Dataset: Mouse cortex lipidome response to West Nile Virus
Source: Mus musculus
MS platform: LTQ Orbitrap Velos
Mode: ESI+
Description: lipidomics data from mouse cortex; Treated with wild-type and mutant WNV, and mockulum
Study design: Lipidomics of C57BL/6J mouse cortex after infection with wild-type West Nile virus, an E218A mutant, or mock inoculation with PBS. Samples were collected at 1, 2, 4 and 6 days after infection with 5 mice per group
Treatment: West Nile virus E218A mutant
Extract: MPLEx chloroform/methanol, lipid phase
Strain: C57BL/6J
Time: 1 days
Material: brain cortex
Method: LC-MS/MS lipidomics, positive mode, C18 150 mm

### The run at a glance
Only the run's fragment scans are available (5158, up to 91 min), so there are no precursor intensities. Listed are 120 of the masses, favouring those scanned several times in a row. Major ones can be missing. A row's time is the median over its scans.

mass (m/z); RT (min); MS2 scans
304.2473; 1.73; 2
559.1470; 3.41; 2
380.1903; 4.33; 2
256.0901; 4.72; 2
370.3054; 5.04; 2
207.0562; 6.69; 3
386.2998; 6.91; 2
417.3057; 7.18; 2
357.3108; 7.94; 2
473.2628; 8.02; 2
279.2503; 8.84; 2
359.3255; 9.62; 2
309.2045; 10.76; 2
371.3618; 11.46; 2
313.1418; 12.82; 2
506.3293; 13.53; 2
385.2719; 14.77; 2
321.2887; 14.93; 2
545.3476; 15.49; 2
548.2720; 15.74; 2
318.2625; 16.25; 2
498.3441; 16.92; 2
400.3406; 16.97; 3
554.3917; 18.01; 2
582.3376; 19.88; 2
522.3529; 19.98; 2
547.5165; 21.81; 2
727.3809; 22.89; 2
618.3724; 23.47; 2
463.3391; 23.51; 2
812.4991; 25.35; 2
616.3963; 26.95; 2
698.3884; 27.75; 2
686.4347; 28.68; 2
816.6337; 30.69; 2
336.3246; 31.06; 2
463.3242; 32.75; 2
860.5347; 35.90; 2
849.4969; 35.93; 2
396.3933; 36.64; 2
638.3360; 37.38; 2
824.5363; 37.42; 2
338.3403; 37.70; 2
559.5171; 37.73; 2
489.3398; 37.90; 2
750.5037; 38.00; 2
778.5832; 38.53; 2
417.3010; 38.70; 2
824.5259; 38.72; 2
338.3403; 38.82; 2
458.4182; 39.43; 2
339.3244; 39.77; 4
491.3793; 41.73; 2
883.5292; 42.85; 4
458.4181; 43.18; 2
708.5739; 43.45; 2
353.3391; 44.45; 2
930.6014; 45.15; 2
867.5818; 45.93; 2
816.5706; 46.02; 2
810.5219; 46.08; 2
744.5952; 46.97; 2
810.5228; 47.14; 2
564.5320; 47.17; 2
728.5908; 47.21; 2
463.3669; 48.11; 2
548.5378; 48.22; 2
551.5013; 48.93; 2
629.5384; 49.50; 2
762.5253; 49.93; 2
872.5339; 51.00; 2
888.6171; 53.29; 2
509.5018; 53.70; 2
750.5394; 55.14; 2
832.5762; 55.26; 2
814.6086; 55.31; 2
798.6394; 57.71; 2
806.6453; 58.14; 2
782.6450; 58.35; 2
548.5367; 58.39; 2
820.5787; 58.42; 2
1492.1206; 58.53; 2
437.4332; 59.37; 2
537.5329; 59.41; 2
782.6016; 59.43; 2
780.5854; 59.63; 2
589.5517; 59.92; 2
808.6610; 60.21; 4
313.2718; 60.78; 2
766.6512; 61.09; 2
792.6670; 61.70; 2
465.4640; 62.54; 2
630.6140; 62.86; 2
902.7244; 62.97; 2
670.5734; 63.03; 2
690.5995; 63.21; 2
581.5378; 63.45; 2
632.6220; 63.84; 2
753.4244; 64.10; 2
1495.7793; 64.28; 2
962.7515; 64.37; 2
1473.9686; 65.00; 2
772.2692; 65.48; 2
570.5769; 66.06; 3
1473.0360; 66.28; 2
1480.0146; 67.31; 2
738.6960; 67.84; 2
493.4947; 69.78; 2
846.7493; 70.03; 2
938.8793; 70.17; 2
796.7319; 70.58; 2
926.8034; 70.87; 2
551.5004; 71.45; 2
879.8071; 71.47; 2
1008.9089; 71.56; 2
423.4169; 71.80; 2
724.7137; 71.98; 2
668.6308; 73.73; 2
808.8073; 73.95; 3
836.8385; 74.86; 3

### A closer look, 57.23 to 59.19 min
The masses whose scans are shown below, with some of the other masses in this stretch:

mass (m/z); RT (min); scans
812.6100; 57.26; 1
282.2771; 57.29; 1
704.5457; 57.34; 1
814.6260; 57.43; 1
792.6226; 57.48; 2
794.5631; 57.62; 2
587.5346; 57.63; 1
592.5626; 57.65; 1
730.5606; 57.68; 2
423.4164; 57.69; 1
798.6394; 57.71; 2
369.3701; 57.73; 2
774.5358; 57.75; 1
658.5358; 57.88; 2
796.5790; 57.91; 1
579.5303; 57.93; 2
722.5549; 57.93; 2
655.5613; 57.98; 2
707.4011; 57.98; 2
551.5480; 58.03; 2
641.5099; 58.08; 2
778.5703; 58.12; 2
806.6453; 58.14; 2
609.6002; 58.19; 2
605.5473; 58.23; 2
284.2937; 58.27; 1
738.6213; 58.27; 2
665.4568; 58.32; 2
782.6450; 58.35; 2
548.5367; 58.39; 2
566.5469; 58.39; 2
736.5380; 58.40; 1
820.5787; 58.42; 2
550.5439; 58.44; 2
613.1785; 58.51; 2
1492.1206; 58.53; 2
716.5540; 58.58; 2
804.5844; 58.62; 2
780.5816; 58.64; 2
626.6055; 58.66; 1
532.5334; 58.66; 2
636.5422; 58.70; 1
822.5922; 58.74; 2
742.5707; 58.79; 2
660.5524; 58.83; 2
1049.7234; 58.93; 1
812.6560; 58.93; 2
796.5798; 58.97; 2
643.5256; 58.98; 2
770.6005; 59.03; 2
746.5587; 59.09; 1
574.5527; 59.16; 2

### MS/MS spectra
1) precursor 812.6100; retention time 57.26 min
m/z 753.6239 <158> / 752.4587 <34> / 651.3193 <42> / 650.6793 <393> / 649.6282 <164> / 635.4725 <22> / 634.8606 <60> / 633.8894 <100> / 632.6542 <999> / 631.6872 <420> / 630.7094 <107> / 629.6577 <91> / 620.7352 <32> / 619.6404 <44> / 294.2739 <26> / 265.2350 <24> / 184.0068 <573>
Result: Ion formula probably C46H87NO8P+. This scan alone may not settle the call. Much of the strong signal is not assigned to this ion.

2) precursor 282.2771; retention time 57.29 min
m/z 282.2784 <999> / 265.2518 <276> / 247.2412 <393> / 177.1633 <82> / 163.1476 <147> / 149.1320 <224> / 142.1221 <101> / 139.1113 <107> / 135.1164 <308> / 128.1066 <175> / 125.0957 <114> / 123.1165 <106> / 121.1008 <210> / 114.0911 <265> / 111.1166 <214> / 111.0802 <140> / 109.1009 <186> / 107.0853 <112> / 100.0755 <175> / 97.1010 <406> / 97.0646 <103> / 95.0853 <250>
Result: A weak lead: FA 18:1 amide, C18H35NO, [M+H]+. Estimated probability 0.53.
Fragment ions: 95.0853 C7H11+ | 97.0646 C6H9O+ | 97.1010 C7H13+ | 100.0755 C5H10NO+ | 107.0853 C8H11+ | 109.1009 C8H13+ | 111.0802 C7H11O+ | 111.1166 C8H15+ | 114.0911 C6H12NO+ | 121.1008 C9H13+ | 123.1165 C9H15+ | 125.0957 C8H13O+ | 128.1066 C7H14NO+ | 135.1164 C10H15+ | 139.1113 C9H15O+ | 142.1221 C8H16NO+ | 149.1320 C11H17+ | 247.2412 C18H31+ (H2O + NH3 lost) | 265.2518 C18H33O+ (NH3 lost) | 282.2784 C18H36NO+ (precursor)

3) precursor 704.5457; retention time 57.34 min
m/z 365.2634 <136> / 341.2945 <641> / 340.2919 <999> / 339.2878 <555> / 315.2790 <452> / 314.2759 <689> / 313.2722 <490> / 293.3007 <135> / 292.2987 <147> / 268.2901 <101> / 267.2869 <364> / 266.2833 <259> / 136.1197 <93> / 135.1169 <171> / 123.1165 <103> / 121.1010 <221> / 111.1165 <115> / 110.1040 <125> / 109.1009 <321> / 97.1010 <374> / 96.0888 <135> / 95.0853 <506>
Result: Fragments with one fitting formula: 135.1169 C10H15+, 123.1165 C9H15+, 121.1010 C9H13+, 111.1165 C8H15+, 109.1009 C8H13+, 97.1010 C7H13+, 95.0853 C7H11+.

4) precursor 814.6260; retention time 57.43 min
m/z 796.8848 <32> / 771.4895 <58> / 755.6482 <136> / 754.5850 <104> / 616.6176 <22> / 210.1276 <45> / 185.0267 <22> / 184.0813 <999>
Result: Ion formula probably C46H89NO8P+. This scan alone may not settle the call.

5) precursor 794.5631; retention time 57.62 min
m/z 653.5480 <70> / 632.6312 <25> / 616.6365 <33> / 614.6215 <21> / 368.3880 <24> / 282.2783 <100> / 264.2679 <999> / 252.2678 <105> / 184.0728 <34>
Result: Probably PE 40:5, C45H80NO8P, as [M+H]+. Estimated probability 0.74.
Fragment ions: 252.2678 C17H34N+ | 264.2679 C18H34N+ | 282.2783 C18H36NO+ | 653.5480 C43H73O4+

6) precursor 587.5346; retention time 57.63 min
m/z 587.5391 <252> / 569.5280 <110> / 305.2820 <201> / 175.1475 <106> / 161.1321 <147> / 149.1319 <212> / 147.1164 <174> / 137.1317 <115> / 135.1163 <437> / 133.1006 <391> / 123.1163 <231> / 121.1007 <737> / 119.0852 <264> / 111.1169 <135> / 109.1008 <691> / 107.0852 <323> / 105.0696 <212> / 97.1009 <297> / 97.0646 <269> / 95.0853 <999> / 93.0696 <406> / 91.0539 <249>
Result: Ion formula probably C39H71O3+. Estimated probability 0.71.
Fragment ions: 91.0539 C7H7+ | 93.0696 C7H9+ | 95.0853 C7H11+ | 97.0646 C6H9O+ | 97.1009 C7H13+ | 105.0696 C8H9+ | 107.0852 C8H11+ | 109.1008 C8H13+ | 111.1169 C8H15+ | 119.0852 C9H11+ | 121.1007 C9H13+ | 123.1163 C9H15+ | 133.1006 C10H13+ | 135.1163 C10H15+ | 137.1317 C10H17+ | 147.1164 C11H15+ | 149.1319 C11H17+ | 161.1321 C12H17+ | 175.1475 C13H19+ | 305.2820 C21H37O+ | 569.5280 C39H69O2+ (H2O lost) | 587.5391 C39H71O3+ (precursor)

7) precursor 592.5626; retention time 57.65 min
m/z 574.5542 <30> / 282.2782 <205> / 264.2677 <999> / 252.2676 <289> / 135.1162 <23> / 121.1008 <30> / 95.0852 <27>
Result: Cer 18:1;O2/20:1, C38H73NO3, [M+H]+; ceramide by its class-specific fragments. Double-bond positions are not determined.
Fragment ions: 252.2676 C17H34N+ | 264.2677 C18H34N+ | 282.2782 C18H36NO+

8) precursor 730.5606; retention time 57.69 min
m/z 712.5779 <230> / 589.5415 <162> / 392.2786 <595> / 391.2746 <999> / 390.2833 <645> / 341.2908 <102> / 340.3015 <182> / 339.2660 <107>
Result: Ion formula probably C41H79NO7P+. What was isolated is the M+2 isotope of that ion. Estimated probability 0.53.

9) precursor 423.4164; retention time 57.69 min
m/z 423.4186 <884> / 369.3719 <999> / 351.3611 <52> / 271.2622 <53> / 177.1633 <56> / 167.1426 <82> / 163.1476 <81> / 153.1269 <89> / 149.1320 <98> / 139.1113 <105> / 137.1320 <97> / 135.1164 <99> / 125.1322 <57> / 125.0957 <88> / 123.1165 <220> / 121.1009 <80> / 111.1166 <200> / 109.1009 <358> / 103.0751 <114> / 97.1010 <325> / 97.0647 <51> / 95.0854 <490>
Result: Tentative formulas, best first: C28H55O2+, score 0.65. Assuming C28H55O2+: peaks explained: 369.3719 C24H49O2+, 351.3611 C24H47O+, 271.2622 C17H35O2+, 177.1633 C13H21+, 167.1426 C11H19O+, 163.1476 C12H19+, 153.1269 C10H17O+, 149.1320 C11H17+, 139.1113 C9H15O+, 137.1320 C10H17+, 135.1164 C10H15+, 125.1322 C9H17+, 125.0957 C8H13O+, 123.1165 C9H15+, 121.1009 C9H13+, 111.1166 C8H15+, 109.1009 C8H13+, 103.0751 C5H11O2+, 97.1010 C7H13+, 97.0647 C6H9O+, 95.0854 C7H11+.

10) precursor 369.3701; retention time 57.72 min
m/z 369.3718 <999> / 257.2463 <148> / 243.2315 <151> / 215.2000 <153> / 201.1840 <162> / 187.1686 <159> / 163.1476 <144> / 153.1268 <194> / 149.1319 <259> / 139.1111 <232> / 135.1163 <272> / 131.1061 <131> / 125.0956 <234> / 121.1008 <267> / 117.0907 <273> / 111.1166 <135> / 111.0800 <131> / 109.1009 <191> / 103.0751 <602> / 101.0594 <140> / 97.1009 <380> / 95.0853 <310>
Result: Ion formula probably C24H49O2+. Estimated probability 0.89. Likely class: Fatty Acyls.
Fragment ions: 95.0853 C7H11+ | 97.1009 C7H13+ | 101.0594 C5H9O2+ | 103.0751 C5H11O2+ | 109.1009 C8H13+ | 111.0800 C7H11O+ | 111.1166 C8H15+ | 117.0907 C6H13O2+ | 121.1008 C9H13+ | 125.0956 C8H13O+ | 131.1061 C7H15O2+ | 135.1163 C10H15+ | 139.1111 C9H15O+ | 149.1319 C11H17+ | 153.1268 C10H17O+ | 163.1476 C12H19+ | 187.1686 C11H23O2+ | 201.1840 C12H25O2+ | 215.2000 C13H27O2+ | 243.2315 C15H31O2+ | 257.2463 C16H33O2+ | 369.3718 C24H49O2+ (precursor)

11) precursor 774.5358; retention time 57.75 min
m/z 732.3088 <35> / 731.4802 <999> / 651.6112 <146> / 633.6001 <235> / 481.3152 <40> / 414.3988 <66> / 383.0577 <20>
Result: Ion formula probably C43H78NNaO7P+. This scan alone may not settle the call.

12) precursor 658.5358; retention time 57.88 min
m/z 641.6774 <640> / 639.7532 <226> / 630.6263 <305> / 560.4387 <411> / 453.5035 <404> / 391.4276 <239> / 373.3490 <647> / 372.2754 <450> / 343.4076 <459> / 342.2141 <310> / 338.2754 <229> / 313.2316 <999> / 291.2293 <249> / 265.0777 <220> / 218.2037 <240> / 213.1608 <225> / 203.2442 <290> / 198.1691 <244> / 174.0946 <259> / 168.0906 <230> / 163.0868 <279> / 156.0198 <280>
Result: Ion formula C41H72NO5+; adduct and structure open. This scan alone may not settle the call.

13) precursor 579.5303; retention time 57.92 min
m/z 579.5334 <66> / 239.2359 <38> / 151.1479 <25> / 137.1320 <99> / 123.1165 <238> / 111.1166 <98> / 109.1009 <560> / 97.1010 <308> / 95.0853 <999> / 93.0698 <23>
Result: Ion formula probably C37H71O4+.
Fragment ions: 95.0853 C7H11+ | 97.1010 C7H13+ | 109.1009 C8H13+ | 111.1166 C8H15+ | 123.1165 C9H15+ | 137.1320 C10H17+ | 579.5334 C37H71O4+ (precursor)

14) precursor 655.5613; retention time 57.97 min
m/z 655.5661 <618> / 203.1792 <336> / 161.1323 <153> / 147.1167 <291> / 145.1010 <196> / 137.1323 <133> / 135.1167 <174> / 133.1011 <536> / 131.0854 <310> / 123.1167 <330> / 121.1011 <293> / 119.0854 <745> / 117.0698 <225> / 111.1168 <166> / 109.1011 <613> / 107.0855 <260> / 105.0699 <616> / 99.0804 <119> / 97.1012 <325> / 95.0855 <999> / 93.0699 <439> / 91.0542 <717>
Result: Ion C43H75O4+, likely [M+H-H2O]+ of C43H76O5; structure open. Estimated probability 0.97. Likely class: Glycerolipids.
Fragment ions: 91.0542 C7H7+ | 93.0699 C7H9+ | 95.0855 C7H11+ | 97.1012 C7H13+ | 99.0804 C6H11O+ | 105.0699 C8H9+ | 107.0855 C8H11+ | 109.1011 C8H13+ | 111.1168 C8H15+ | 117.0698 C9H9+ | 119.0854 C9H11+ | 121.1011 C9H13+ | 123.1167 C9H15+ | 131.0854 C10H11+ | 133.1011 C10H13+ | 135.1167 C10H15+ | 137.1323 C10H17+ | 145.1010 C11H13+ | 147.1167 C11H15+ | 161.1323 C12H17+ | 203.1792 C15H23+ | 655.5661 C43H75O4+ (precursor)

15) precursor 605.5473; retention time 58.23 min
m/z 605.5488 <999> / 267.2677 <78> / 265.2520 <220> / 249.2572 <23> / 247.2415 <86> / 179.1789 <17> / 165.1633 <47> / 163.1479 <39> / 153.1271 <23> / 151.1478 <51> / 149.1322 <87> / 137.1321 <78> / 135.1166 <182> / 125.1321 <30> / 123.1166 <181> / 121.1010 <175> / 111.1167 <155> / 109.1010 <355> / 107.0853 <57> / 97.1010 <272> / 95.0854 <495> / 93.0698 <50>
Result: Ion formula C39H73O4+; adduct and structure open. Estimated probability 0.96. Likely class: Glycerolipids.
Fragment ions: 93.0698 C7H9+ | 95.0854 C7H11+ | 97.1010 C7H13+ | 107.0853 C8H11+ | 109.1010 C8H13+ | 111.1167 C8H15+ | 121.1010 C9H13+ | 123.1166 C9H15+ | 125.1321 C9H17+ | 135.1166 C10H15+ | 137.1321 C10H17+ | 149.1322 C11H17+ | 151.1478 C11H19+ | 153.1271 C10H17O+ | 163.1479 C12H19+ | 165.1633 C12H21+ | 247.2415 C18H31+ | 249.2572 C18H33+ | 265.2520 C18H33O+ | 267.2677 C18H35O+ | 605.5488 C39H73O4+ (precursor)

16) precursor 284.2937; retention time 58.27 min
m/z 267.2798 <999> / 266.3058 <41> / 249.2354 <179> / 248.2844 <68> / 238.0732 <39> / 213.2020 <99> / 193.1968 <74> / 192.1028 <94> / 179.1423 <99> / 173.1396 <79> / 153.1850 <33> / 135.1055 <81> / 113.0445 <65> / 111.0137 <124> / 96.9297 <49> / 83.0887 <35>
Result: Ion formula probably C18H38NO+. Much of the strong signal is not assigned to this ion.

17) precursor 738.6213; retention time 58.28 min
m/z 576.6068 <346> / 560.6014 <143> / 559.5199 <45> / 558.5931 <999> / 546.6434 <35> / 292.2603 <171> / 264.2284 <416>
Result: Ion C44H84NO7+, likely [M+H-H2O]+ of C44H85NO8; structure open. This scan alone may not settle the call. Estimated probability 0.91.
Fragment ions: 558.5931 C39H76N+ | 559.5199 C41H67+ | 576.6068 C39H78NO+

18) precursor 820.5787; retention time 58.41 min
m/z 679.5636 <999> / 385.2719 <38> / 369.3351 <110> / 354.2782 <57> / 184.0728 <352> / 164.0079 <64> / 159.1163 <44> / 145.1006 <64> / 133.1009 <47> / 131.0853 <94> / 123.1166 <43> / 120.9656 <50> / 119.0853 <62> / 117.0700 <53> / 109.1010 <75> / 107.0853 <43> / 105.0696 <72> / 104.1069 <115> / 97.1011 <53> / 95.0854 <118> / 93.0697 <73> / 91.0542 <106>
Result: Ion formula C47H83NO8P+; adduct and structure open. Estimated probability 0.98. Likely class: Glycerophospholipids.
Fragment ions: 91.0542 C7H7+ | 93.0697 C7H9+ | 95.0854 C7H11+ | 97.1011 C7H13+ | 104.1069 C5H14NO+ | 105.0696 C8H9+ | 107.0853 C8H11+ | 109.1010 C8H13+ | 117.0700 C9H9+ | 119.0853 C9H11+ | 123.1166 C9H15+ | 131.0853 C10H11+ | 133.1009 C10H13+ | 145.1006 C11H13+ | 159.1163 C12H15+ | 184.0728 C5H15NO4P+ | 354.2782 C24H36NO+ | 369.3351 C23H45O3+ | 679.5636 C45H75O4+

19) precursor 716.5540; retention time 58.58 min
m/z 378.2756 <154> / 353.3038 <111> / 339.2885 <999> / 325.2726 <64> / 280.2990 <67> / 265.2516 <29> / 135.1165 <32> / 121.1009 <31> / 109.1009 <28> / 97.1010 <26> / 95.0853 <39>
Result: Ion C40H79NO7P+, likely [M+H]+ of C40H78NO7P; structure open. Estimated probability 0.99. Likely class: Glycerophospholipids.
Fragment ions: 280.2990 C19H38N+ | 325.2726 C20H37O3+ | 339.2885 C21H39O3+ | 353.3038 C22H41O3+ | 378.2756 C19H41NO4P+

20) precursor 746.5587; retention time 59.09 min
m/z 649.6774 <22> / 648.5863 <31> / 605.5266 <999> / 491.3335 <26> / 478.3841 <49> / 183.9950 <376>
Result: Tentative formulas, best first: C41H82NO6P2+, score 0.27.

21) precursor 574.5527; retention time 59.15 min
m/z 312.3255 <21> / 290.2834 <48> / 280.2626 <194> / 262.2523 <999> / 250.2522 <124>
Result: Ion formula C38H72NO2+; adduct and structure open. Estimated probability 1.00. Likely class: Fatty Acyls.
Fragment ions: 250.2522 C17H32N+ | 262.2523 C18H32N+ | 280.2626 C18H34NO+ | 290.2834 C20H36N+

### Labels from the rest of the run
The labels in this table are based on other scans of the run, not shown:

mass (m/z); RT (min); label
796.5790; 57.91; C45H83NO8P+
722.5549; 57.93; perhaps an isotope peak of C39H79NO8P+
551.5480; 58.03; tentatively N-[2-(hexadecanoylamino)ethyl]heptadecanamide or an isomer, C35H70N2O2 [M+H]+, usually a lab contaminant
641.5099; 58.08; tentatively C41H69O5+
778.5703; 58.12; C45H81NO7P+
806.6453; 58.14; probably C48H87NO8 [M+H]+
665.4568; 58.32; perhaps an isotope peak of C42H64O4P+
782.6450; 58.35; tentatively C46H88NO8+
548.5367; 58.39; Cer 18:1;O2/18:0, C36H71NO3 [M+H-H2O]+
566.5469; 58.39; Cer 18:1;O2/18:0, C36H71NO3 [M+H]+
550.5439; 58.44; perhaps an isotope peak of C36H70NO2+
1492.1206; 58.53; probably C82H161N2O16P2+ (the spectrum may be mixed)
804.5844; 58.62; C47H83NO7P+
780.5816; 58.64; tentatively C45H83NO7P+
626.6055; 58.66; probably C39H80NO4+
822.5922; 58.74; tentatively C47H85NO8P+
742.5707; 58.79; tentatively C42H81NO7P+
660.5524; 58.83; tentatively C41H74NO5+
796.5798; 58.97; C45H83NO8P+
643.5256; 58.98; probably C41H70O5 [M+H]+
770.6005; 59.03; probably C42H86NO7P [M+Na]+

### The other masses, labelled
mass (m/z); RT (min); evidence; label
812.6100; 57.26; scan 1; tentatively C46H87NO8P+ (the spectrum may be mixed)
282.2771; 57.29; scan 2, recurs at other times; tentatively FA 18:1 amide, C18H35NO [M+H]+, usually a lab contaminant (perhaps background, or a peak's tail)
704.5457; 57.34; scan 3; unassigned
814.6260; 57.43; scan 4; tentatively C46H89NO8P+
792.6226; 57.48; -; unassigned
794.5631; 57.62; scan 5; likely PE 40:5, C45H80NO8P [M+H]+
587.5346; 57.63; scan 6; tentatively C39H71O3+
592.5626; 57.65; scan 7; Cer 18:1;O2/20:1, C38H73NO3 [M+H]+
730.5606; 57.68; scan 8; perhaps an isotope peak of C41H79NO7P+
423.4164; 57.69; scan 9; unassigned
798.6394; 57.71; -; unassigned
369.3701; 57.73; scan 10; tentatively C24H49O2+
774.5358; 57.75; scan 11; tentatively C43H78NNaO7P+
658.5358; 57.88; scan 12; probably C41H72NO5+
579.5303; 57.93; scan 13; tentatively C37H71O4+
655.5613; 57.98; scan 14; probably C43H76O5 [M+H-H2O]+
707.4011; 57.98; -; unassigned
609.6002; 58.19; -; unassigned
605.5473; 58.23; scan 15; C39H73O4+
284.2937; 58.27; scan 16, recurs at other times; tentatively C18H38NO+ (the spectrum may be mixed) (perhaps background, or a peak's tail)
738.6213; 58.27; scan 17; probably C44H85NO8 [M+H-H2O]+
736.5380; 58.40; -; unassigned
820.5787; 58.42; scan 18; C47H83NO8P+
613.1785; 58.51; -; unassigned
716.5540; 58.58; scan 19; probably C40H78NO7P [M+H]+
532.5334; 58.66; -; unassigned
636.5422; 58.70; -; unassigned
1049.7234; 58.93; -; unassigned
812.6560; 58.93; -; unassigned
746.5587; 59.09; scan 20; unassigned
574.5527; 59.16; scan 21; C38H72NO2+